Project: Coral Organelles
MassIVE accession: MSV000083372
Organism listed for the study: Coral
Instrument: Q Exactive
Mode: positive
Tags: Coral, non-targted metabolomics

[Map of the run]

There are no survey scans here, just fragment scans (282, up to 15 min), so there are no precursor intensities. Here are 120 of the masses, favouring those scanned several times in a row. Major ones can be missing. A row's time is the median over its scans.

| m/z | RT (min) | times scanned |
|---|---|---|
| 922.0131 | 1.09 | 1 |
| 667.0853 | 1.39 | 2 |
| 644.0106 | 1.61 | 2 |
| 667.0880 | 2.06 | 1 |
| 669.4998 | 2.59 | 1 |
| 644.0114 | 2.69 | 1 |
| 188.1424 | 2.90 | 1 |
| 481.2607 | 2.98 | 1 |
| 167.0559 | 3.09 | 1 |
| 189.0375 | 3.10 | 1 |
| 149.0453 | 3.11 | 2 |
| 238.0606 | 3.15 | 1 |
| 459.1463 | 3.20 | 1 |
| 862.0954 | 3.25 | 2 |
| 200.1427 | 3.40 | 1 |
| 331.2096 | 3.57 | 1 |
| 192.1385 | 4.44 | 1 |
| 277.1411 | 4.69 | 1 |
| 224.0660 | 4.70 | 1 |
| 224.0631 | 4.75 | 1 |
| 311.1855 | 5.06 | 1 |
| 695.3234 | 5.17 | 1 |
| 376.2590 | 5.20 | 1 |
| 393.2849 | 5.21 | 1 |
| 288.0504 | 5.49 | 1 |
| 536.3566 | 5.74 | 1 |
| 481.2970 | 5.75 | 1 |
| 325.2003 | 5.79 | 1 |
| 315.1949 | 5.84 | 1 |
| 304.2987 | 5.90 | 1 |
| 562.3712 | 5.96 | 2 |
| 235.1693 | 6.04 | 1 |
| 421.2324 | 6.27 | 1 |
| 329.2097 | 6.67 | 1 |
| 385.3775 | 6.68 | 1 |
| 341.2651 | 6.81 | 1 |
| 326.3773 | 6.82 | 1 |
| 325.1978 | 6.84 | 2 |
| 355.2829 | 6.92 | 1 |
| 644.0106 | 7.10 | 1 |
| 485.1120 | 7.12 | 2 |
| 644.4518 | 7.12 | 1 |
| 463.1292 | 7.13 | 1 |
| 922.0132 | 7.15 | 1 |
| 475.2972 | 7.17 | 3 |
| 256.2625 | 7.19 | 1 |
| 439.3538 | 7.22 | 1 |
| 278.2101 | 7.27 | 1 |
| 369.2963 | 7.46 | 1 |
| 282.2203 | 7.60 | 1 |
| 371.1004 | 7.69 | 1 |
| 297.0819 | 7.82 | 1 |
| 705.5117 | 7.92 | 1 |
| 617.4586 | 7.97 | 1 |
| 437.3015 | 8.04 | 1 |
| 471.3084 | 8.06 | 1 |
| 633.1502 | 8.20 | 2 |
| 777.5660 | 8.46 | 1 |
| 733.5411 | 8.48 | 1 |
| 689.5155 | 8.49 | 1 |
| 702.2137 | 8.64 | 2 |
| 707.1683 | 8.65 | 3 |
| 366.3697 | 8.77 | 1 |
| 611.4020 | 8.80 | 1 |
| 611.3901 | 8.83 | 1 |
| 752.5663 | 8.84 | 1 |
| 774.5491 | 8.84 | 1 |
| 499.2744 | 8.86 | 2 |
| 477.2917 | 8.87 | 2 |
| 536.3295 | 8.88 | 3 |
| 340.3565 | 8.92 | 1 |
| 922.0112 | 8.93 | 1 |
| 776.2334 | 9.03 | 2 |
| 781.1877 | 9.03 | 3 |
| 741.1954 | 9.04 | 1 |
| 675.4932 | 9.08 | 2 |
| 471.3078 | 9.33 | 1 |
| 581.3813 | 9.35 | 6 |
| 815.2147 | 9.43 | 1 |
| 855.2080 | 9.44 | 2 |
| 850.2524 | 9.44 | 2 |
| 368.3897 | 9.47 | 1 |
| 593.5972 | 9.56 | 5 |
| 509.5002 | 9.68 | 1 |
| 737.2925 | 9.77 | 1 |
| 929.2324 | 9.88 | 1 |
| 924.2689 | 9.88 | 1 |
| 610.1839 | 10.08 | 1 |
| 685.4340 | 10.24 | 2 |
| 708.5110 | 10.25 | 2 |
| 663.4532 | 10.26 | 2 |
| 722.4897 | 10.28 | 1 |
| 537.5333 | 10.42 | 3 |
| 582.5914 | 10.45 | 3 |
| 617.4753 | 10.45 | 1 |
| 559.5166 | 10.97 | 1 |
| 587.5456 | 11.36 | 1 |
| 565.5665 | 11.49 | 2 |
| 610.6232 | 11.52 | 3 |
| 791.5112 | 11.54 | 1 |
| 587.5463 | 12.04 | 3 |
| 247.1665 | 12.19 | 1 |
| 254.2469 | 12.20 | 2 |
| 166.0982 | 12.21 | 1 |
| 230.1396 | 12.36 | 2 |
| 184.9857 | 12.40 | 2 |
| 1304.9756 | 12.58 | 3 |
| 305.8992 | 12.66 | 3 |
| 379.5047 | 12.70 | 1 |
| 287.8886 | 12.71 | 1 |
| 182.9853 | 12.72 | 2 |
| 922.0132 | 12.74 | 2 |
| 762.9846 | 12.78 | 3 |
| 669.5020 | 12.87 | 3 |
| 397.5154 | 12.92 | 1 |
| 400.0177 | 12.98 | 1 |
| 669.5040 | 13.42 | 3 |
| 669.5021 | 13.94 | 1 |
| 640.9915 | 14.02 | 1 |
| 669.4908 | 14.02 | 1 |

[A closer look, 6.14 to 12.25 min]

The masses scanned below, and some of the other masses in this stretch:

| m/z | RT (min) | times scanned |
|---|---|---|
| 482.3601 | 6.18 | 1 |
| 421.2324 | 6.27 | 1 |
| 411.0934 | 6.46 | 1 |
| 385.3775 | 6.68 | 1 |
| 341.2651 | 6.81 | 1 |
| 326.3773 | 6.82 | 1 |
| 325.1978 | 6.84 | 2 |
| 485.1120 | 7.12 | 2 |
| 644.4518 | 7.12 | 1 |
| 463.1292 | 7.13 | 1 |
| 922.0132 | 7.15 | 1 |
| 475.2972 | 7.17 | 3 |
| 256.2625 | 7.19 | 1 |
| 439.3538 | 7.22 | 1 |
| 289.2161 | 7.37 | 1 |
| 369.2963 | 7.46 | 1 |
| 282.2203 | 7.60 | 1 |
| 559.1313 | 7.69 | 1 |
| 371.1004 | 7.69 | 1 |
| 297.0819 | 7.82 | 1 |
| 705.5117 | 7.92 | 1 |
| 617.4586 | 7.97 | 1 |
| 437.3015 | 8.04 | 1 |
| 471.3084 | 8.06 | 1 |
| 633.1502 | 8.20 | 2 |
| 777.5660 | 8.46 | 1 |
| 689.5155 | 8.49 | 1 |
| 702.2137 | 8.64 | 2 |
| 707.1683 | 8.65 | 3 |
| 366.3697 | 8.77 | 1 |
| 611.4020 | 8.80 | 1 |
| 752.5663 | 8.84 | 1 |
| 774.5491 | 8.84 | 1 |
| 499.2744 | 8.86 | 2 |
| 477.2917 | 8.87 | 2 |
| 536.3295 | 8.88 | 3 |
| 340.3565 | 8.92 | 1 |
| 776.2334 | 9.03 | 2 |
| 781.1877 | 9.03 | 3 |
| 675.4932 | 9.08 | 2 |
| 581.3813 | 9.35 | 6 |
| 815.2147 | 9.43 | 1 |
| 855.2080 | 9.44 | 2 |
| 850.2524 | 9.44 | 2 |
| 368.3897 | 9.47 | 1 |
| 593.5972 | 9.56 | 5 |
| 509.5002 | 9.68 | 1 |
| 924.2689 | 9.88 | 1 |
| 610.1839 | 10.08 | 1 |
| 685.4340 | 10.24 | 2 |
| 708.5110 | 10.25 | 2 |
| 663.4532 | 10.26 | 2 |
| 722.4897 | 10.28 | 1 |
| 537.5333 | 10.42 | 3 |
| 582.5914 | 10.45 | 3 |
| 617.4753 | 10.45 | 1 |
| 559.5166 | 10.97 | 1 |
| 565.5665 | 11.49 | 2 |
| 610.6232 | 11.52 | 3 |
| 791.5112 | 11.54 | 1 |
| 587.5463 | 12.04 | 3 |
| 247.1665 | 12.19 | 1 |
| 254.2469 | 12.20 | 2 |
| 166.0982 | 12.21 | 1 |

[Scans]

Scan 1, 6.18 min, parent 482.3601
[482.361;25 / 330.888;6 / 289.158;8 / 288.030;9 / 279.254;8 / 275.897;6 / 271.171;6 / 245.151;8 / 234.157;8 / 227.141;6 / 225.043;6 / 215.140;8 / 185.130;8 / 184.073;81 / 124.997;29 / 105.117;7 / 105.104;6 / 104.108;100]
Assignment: Ion formula C24H53NO6P+; adduct and structure open. This scan alone may not settle the call.

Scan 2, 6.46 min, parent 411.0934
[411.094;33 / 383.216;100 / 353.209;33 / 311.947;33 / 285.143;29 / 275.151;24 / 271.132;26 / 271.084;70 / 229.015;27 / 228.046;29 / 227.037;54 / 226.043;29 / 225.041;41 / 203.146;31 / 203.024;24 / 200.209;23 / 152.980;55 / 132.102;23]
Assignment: Ion formula probably C20H15F3N2NaO3+. Another ion of the same compound would help confirm this.

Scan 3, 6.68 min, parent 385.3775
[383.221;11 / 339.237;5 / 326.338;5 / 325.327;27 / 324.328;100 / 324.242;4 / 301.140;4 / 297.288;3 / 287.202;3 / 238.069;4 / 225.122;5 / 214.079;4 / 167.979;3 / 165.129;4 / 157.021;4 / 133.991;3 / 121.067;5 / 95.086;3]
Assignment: Ion formula probably C23H49N2O2+. This scan alone may not settle the call.

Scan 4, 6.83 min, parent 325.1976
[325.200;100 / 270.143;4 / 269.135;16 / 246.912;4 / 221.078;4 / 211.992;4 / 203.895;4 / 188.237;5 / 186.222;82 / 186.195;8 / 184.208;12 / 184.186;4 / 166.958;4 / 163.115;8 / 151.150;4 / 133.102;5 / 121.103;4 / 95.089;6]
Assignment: Losses from the precursor: C4H8 to 269.135. Fragments with one fitting formula: 133.102 C10H13+. No confident formula. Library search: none.

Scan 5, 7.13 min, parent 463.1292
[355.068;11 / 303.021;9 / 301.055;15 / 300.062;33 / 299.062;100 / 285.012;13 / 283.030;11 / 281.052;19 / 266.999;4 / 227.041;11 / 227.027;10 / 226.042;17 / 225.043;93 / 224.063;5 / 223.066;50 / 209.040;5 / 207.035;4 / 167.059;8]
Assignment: No confident formula. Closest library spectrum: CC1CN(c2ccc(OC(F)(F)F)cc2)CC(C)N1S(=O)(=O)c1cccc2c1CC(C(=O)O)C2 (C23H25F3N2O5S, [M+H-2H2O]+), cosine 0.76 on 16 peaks; too weak to name it.

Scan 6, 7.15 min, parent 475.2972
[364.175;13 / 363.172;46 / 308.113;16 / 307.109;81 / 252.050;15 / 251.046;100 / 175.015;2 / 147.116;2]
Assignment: Ion C28H44O4P+, likely [M+H]+ of C28H43O4P; structure open. Class: Organic phosphoric acids and derivatives.
Peak assignments: m/z 251.046 C12H12O4P+ | m/z 307.109 C16H20O4P+ loss of C12H24 | m/z 363.172 C20H28O4P+ loss of C8H16

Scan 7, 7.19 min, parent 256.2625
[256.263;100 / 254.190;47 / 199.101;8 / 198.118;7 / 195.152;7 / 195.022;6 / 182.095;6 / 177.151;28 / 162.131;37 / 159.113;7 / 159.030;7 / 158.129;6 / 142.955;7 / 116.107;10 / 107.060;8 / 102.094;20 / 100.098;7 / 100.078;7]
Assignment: Ion formula probably C16H34NO+. This scan alone may not settle the call. Much of the strong signal is not assigned to this ion.

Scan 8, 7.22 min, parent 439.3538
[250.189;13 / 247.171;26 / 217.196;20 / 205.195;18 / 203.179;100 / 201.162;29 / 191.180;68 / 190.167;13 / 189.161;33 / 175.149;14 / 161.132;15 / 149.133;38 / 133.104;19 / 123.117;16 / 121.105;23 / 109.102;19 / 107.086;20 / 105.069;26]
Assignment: Fragments with one fitting formula: 149.133 C11H17+, 123.117 C9H15+, 107.086 C8H11+, 105.069 C8H9+. Candidate ion formulas, none certain: C25H47N2O4+ 0.44. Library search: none.

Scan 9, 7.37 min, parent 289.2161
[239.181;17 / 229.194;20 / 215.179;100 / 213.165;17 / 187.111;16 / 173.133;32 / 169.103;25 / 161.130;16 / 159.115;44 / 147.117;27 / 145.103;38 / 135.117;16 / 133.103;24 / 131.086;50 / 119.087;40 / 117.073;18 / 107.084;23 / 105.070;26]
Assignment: Ion formula probably C19H29O2+. This scan alone may not settle the call.

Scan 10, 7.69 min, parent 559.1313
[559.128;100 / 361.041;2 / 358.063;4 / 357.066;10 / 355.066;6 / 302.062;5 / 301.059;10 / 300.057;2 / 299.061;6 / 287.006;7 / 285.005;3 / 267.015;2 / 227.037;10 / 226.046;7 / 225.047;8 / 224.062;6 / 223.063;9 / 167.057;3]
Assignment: Fragments with one fitting formula: 167.057 C6H7N4O2+. No confident formula. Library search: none.

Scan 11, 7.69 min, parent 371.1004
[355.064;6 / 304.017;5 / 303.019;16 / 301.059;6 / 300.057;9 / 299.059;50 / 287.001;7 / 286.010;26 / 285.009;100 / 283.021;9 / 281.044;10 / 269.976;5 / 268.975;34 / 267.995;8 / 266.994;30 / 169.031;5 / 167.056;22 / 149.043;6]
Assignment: Reads as siloxane background ion.

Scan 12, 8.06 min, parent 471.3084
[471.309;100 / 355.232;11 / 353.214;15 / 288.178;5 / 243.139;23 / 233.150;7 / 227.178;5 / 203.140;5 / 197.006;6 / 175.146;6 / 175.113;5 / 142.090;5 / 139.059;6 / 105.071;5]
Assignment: Ion formula probably C27H44NaO5+.

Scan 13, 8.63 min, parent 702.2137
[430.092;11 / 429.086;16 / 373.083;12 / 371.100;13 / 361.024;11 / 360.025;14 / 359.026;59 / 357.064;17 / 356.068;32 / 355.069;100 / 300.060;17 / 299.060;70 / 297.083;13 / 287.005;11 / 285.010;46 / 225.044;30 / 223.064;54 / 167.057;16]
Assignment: Reads as siloxane background ion.

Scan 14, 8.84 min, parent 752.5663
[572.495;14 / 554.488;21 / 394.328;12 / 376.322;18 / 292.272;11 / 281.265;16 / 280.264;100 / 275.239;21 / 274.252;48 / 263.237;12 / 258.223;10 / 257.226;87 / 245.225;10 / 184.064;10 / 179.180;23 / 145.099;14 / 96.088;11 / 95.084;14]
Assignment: Ion formula probably C43H78NO9+. This scan alone may not settle the call.
Peak assignments: m/z 179.180 C13H23+ | m/z 257.226 C19H29+ | m/z 263.237 C18H31O+ | m/z 274.252 C19H32N+ | m/z 280.264 C18H34NO+ | m/z 376.322 C24H42NO2+ | m/z 572.495 C41H64O+•

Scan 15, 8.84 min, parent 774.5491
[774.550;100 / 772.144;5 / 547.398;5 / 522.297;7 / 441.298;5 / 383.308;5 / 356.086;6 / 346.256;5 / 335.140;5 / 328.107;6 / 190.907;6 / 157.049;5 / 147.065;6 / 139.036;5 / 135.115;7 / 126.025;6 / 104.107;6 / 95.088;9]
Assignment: Ion formula probably C43H77NNaO9+. This scan alone may not settle the call.

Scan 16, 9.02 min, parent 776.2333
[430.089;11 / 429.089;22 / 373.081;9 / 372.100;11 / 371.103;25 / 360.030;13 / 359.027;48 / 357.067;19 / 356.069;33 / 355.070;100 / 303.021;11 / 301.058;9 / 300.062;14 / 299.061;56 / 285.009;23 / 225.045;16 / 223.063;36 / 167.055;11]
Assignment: Reads as siloxane background ion.

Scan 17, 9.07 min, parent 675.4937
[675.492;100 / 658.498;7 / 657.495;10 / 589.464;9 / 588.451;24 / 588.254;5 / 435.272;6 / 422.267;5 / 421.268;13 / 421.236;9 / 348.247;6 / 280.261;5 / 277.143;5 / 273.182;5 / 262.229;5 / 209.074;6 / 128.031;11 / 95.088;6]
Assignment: [M+Na]+ of C37H68N2O7; a weak lead is CC(C)CCCCCCCC=CCCC(=O)OC(CCCCCCCCCCCC(C)C)CC(=O)NCC(=O)NC(CO)C(=O)O or something close to it. Class: Carboxylic acids and derivatives. This scan alone may not settle the call.
Peak assignments: m/z 128.031 C3H7NNaO3+ | m/z 262.229 C18H30O+• | m/z 277.143 C16H21O4+ | m/z 280.261 C16H35NNaO+ | m/z 421.268 C21H38N2NaO5+ | m/z 422.267 C24H38O6+• | m/z 435.272 C23H40NaO6+ | m/z 588.451 C35H60N2O5+• | m/z 675.492 C37H68N2NaO7+ (precursor)
Chance of each structure for C37H68N2O7 [M+Na]+: CC(C)CCCCCCCC=CCCC(=O)OC(CCCCCCCCCCCC(C)C)CC(=O)NCC(=O)NC(CO)C(=O)O 31% | CCCCCC=CCCCCCCCC(=O)OC(CCCCCCCC)CCCCCCCC(=O)NCC(=O)NC(CO)C(=O)O 10% | none of these 59%

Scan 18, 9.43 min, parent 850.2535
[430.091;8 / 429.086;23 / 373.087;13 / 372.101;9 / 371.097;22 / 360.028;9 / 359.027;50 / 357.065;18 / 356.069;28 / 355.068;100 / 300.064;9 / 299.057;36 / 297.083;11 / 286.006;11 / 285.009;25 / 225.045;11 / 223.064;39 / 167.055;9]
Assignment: Reads as siloxane background ion.

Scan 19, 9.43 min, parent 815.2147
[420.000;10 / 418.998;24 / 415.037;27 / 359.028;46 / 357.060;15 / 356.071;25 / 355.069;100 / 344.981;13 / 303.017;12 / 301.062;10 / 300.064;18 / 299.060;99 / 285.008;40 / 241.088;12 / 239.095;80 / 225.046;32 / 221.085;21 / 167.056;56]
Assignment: Reads as siloxane background ion.

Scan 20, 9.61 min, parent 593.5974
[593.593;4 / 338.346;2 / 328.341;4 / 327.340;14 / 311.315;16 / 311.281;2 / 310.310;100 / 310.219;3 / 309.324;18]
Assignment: Ion formula probably C38H77N2O2+. This scan alone may not settle the call.
Peak assignments: m/z 310.310 C20H40NO+ | m/z 593.593 C38H77N2O2+ (precursor)
Chance of each structure for C38H76N2O2 [M+H]+: CCCCCCCCCCCCCCCCCC(=O)NCCNC(=O)CCCCCCCCCCCCCCCCC 32% | CC(C)CCCCCCCCCCCCCCC(=O)NCCNC(=O)CCCCCCCCCCCCCCC(C)C 3% | none of these 65%

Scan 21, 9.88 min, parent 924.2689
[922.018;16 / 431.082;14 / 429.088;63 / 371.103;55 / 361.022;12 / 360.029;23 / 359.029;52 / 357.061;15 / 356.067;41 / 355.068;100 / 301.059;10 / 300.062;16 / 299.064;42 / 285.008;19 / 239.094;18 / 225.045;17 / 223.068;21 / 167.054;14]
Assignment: Reads as siloxane background ion.

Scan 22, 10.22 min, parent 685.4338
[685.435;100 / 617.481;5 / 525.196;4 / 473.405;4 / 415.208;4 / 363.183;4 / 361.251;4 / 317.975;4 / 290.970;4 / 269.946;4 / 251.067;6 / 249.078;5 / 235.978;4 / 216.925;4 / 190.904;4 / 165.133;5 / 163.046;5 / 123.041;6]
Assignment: Ion formula probably C42H63NaO4P+. Another ion of the same compound would help confirm this.

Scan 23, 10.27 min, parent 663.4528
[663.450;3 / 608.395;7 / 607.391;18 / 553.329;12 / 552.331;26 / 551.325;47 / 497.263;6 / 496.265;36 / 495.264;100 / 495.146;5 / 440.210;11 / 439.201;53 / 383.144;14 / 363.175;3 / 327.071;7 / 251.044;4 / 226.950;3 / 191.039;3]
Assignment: Ion formula probably C42H64O4P+. This scan alone may not settle the call.

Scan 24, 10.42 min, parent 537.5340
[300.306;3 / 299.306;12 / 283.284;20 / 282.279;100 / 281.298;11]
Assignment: [M+H]+ of C34H68N2O2; a weak lead is N-[2-(hexadecanoylamino)ethyl]hexadecanamide, CCCCCCCCCCCCCCCC(=O)NCCNC(=O)CCCCCCCCCCCCCCC or something close to it. Class: Fatty Acyls.
Peak assignments: m/z 282.279 C18H36NO+ | m/z 299.306 C18H39N2O+

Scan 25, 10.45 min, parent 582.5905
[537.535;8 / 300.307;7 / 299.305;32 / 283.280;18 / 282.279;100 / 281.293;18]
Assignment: Likely N-[2-(hexadecanoylamino)ethyl]octadecanamide, CCCCCCCCCCCCCCCCCC(=O)NCCNC(=O)CCCCCCCCCCCCCCC or a close isomer (C36H72N2O2, [M+NH4]+).
Peak assignments: m/z 282.279 C18H36NO+ | m/z 299.305 C18H39N2O+ | m/z 537.535 C34H69N2O2+ loss of C2H7N

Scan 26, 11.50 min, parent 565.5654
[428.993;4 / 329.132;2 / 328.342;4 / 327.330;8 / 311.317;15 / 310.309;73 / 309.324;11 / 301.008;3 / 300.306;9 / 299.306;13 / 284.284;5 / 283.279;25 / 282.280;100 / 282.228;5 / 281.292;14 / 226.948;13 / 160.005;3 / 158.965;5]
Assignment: Ion formula C36H73N2O2+; adduct and structure open. This scan alone may not settle the call.

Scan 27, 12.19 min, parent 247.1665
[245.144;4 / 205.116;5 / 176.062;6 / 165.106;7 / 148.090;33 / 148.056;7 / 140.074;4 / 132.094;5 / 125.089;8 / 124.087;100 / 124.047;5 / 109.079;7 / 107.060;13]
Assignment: Ion formula probably C12H19N6+. This scan alone may not settle the call.
Peak assignments: m/z 107.060 C6H7N2+ loss of C6H12N4 | m/z 124.087 C6H10N3+ loss of C6H9N3

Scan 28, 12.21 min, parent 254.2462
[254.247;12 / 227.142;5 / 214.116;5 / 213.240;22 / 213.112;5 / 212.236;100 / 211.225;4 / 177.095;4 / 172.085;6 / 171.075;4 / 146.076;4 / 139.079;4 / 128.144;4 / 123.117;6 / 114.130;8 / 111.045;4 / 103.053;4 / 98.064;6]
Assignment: Losses from the precursor: C2H2O to 212.236. Fragments with one fitting formula: 123.117 C9H15+. No confident formula. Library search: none.

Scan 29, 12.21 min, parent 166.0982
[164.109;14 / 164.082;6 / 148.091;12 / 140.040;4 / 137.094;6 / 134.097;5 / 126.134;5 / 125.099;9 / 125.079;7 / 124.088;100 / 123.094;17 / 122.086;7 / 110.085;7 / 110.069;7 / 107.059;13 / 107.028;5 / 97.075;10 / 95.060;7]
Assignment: Ion C8H12N3O+, likely [M+H]+ of C8H11N3O; structure open. This scan alone may not settle the call.
Peak assignments: m/z 95.060 C5H7N2+ loss of C3H5NO | m/z 97.075 C5H9N2+ loss of C3H3NO | m/z 124.088 C6H10N3+ loss of C2H2O

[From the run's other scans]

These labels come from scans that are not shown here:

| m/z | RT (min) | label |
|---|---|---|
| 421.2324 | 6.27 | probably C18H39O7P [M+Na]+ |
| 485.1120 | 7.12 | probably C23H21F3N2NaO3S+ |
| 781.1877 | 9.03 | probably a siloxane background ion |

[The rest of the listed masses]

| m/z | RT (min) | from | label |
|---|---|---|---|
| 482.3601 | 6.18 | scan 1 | probably C24H53NO6P+ |
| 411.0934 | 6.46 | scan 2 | tentatively C20H15F3N2NaO3+ |
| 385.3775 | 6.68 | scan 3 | tentatively C23H49N2O2+ |
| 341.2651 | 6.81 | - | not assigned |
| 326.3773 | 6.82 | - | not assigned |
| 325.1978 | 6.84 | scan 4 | not assigned |
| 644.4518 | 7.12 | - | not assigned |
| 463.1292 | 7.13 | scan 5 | not assigned |
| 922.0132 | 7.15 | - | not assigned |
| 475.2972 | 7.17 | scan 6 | probably C28H43O4P [M+H]+ |
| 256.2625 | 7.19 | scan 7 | tentatively C16H34NO+ (the spectrum may be mixed) |
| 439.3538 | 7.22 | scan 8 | not assigned |
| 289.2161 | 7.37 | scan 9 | tentatively C19H29O2+ |
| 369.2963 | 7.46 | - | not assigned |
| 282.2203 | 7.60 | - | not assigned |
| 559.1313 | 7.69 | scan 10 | not assigned |
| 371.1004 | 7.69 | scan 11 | probably a siloxane background ion |
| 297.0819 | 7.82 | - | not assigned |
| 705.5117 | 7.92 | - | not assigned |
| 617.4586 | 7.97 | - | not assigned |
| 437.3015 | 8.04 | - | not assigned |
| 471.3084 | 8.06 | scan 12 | tentatively C27H44NaO5+ |
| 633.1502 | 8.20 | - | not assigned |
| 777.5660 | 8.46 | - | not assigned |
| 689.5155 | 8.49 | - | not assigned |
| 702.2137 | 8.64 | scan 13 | probably a siloxane background ion |
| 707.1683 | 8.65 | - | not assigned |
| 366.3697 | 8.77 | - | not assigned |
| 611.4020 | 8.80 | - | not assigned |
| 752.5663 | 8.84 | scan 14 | tentatively C43H78NO9+ |
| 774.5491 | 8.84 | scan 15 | tentatively C43H77NNaO9+ |
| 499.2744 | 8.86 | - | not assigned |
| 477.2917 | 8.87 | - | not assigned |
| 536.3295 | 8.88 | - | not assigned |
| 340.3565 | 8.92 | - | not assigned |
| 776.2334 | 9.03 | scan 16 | probably a siloxane background ion |
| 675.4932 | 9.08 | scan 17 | tentatively CC(C)CCCCCCCC=CCCC(=O)OC(CCCCCCCCCCCC(C)C)CC(=O)NCC(=O)NC(CO)C(=O)O or an isomer, C37H68N2O7 [M+Na]+ |
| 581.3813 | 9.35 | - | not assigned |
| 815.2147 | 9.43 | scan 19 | probably a siloxane background ion |
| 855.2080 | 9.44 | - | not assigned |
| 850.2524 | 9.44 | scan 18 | probably a siloxane background ion |
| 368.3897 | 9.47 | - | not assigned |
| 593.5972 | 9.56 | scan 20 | tentatively C38H77N2O2+ |
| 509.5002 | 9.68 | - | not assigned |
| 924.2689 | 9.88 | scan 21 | probably a siloxane background ion |
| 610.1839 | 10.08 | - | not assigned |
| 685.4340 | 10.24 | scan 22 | tentatively C42H63NaO4P+ |
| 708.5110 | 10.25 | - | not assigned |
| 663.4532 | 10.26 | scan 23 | tentatively C42H64O4P+ |
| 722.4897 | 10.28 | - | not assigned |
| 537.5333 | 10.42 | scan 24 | tentatively N-[2-(hexadecanoylamino)ethyl]hexadecanamide or an isomer, C34H68N2O2 [M+H]+, usually a lab contaminant |
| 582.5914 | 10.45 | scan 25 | likely N-[2-(hexadecanoylamino)ethyl]octadecanamide or an isomer, C36H72N2O2 [M+NH4]+, usually a lab contaminant |
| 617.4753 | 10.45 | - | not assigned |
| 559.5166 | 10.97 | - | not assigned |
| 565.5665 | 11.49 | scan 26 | probably C36H73N2O2+ |
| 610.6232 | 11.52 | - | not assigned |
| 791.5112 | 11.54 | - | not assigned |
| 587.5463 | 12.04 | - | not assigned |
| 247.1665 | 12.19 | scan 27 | tentatively C12H19N6+ |
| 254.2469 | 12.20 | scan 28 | not assigned |
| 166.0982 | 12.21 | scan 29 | probably C8H11N3O [M+H]+ |